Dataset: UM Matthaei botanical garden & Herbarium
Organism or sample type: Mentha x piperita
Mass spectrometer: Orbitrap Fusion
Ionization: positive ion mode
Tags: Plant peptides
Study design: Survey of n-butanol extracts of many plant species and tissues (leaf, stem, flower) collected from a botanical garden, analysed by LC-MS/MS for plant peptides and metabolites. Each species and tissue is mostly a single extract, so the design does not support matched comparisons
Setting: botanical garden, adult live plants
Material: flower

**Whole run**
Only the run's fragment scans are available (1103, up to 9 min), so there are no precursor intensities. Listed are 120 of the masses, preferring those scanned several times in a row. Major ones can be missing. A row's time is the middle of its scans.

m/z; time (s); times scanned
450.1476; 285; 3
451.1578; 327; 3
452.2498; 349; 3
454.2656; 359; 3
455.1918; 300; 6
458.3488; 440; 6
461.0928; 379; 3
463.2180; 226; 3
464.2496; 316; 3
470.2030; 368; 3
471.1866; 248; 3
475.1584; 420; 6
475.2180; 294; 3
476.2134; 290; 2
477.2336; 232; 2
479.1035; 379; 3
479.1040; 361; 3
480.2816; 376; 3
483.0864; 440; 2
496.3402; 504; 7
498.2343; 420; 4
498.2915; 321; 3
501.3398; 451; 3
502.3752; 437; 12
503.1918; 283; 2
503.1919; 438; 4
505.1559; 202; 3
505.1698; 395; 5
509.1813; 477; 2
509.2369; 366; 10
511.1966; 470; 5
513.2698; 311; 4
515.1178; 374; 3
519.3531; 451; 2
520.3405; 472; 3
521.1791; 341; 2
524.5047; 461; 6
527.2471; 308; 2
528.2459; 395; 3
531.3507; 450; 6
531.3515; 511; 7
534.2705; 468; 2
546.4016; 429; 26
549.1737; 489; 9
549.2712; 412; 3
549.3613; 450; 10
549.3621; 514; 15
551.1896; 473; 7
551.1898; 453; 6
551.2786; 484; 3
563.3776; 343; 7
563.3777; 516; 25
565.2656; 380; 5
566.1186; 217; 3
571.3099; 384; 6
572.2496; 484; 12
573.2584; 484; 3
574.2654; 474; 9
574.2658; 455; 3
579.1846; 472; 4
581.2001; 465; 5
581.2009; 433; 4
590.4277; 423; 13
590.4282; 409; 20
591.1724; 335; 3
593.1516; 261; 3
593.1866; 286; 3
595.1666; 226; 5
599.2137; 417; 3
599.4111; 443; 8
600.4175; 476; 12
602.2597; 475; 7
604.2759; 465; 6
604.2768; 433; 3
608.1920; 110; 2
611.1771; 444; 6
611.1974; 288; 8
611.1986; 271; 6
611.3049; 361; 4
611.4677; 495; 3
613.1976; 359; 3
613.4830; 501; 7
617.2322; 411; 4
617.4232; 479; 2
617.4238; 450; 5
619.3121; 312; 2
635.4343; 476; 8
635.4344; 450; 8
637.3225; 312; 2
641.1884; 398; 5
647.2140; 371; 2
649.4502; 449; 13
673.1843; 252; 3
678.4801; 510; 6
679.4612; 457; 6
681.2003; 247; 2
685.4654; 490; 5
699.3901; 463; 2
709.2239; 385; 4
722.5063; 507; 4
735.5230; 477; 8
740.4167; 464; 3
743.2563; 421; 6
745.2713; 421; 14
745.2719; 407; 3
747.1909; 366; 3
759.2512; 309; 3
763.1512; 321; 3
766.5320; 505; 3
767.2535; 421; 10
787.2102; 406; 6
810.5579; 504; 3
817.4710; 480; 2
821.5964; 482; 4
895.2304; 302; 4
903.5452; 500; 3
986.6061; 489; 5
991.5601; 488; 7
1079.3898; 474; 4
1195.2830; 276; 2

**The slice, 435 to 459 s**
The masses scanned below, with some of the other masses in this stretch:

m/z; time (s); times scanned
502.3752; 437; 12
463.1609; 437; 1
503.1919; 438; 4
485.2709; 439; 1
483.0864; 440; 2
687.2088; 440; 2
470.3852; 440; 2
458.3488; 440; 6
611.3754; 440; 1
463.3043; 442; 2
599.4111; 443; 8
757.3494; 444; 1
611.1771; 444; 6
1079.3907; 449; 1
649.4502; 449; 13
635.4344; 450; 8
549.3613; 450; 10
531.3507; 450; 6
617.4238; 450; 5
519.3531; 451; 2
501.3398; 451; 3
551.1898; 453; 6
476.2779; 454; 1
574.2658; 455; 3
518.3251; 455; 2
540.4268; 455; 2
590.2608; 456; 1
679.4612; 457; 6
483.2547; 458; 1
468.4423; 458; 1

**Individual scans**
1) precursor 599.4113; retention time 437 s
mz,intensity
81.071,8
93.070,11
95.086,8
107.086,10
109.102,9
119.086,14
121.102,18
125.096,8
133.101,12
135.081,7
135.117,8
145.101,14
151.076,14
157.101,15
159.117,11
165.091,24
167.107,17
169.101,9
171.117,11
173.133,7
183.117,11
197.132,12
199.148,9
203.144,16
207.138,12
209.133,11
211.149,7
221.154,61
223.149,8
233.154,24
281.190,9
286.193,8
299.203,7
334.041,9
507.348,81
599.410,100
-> Assigned product ions: 507.348 C33H47O4+, 221.154 C14H21O2+. Ion formula C40H55O4+; adduct and structure open. (p = 0.99) Likely class: Prenol lipids.

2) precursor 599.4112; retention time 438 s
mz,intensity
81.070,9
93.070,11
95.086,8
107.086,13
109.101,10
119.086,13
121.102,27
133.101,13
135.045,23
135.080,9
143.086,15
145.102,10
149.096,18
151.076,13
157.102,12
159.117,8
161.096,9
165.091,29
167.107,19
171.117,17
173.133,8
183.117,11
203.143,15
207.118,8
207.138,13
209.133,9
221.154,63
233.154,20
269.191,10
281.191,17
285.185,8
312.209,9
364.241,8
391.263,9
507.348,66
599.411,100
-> Fragments: 507.348 C33H47O4+, 233.154 C15H21O2+, 221.154 C14H21O2+, 165.091 C10H13O2+, 135.045 C8H7O2+, 121.102 C9H13+. Ion formula C40H55O4+; adduct and structure open. (p = 0.99) Likely class: Prenol lipids.

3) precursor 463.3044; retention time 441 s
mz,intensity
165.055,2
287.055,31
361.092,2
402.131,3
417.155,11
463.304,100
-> Ion formula C25H44NaO6+; adduct and structure open. Another ion of the same compound would help confirm this.

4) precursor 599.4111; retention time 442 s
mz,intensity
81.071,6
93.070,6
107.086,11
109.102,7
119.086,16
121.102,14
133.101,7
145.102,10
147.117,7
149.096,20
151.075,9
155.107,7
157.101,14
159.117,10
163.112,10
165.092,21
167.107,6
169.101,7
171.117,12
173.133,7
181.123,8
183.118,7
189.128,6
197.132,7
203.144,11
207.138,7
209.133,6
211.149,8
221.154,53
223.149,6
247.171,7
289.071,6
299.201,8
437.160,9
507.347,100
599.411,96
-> Fragment formulas: 507.347 C33H47O4+, 221.154 C14H21O2+, 165.092 C10H13O2+. Ion formula C40H55O4+; adduct and structure open. (p = 0.99) Likely class: Prenol lipids.

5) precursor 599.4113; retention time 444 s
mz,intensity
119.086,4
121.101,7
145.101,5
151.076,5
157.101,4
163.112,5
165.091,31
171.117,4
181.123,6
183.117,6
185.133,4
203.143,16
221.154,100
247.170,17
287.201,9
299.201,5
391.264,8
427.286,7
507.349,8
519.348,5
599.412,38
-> Assigned ions: 247.170 C16H23O2+, 221.154 C14H21O2+, 203.143 C14H19O+, 165.091 C10H13O2+. Ion formula probably C40H55O4+. (p = 0.76) Likely class: Prenol lipids.

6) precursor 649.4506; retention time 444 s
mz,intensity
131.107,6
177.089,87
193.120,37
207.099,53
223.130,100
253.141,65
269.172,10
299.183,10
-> Fragments with one fitting formula: 131.107 C7H15O2+. Formula candidates: C32H66NaO11+, score 0.15. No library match.

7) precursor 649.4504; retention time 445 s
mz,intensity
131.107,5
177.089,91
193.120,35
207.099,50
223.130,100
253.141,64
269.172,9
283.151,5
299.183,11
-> Formula candidates: C32H66NaO11+, score 0.13. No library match.

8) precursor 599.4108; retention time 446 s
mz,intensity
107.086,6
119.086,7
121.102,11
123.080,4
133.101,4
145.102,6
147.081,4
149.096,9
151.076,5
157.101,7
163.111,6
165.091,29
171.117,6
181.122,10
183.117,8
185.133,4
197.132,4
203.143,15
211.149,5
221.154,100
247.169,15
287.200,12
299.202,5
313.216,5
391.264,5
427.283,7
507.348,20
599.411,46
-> Peaks explained: 221.154 C14H21O2+, 165.091 C10H13O2+. Ion formula probably C40H55O4+. (p = 0.81)

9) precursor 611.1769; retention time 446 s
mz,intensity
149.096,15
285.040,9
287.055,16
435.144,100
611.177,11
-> Neutral losses: C6H8O6 to 435.144. Formula candidates: C31H31O13+, score 0.70. The first would be C31H30O13 as [M+H]+. Under C31H31O13+: assigned ions: 435.144 C25H23O7+, 287.055 C15H11O6+, 285.040 C15H9O6+, 149.096 C10H13O+. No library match.

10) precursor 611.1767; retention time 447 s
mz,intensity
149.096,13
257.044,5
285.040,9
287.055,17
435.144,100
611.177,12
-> Neutral losses: C6H8O6 to 435.144. Formula candidates: C31H31O13+, score 0.74. The first would be C31H30O13 as [M+H]+. Under C31H31O13+: fragment formulas: 435.144 C25H23O7+, 287.055 C15H11O6+, 285.040 C15H9O6+, 149.096 C10H13O+. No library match.

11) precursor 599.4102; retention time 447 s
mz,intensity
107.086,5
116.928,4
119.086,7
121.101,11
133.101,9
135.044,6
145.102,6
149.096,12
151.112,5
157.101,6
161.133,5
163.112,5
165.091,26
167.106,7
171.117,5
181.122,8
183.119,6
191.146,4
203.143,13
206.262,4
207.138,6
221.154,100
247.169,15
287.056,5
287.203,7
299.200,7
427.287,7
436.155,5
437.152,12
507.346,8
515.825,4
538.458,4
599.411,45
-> Assigned ions: 247.169 C16H23O2+, 221.154 C14H21O2+, 165.091 C10H13O2+. Ion formula probably C40H55O4+. (p = 0.81) Likely class: Prenol lipids.

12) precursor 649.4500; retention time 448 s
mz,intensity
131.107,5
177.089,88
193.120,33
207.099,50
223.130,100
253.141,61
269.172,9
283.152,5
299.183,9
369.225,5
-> Formula candidates: C32H66NaO11+, score 0.16. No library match.

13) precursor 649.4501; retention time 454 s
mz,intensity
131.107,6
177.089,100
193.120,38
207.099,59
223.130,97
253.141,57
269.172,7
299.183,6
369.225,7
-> Ion formula probably C32H66NaO11+. Another ion of the same compound would help confirm this. (p = 0.50)

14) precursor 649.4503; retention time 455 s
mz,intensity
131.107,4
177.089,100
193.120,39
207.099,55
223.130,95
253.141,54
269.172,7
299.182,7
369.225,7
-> Formula candidates: C32H66NaO11+, score 0.15. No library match.

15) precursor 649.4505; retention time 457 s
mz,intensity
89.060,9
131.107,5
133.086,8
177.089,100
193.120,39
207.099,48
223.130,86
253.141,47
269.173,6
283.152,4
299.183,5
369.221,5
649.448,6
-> Fragments with one fitting formula: 89.060 C4H9O2+. Formula candidates: C32H66NaO11+, score 0.14. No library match.

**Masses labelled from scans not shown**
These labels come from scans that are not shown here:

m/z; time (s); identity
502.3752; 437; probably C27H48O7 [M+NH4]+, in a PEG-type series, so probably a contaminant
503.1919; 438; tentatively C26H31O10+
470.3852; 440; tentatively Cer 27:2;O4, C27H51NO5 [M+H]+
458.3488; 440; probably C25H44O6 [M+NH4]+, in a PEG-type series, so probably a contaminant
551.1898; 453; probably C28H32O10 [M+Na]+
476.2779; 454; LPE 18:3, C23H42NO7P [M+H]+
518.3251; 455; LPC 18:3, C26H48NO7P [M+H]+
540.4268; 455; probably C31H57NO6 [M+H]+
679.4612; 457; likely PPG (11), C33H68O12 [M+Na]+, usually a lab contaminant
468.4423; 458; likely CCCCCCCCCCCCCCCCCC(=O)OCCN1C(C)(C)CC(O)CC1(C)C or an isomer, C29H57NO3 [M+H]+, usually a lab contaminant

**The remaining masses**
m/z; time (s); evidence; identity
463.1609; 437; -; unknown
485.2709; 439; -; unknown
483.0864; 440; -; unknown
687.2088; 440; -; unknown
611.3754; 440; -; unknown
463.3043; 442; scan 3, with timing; probably [M+Na]+ of the molecule that gives 458.3488 (C25H44O6), in a PEG-type series, so probably a contaminant
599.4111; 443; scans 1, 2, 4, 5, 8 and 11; C40H55O4+
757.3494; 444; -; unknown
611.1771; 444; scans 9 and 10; unknown
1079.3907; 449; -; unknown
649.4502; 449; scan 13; tentatively C32H66NaO11+
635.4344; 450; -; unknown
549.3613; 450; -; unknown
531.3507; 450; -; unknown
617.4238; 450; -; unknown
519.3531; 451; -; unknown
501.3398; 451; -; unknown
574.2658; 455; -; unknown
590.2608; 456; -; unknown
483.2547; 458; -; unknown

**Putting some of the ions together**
- At 440 s, 2 masses probably come from one molecule, C25H44O6, in a PEG-type series, so probably a contaminant: 458.3488 [M+NH4]+ and 463.3043 [M+Na]+.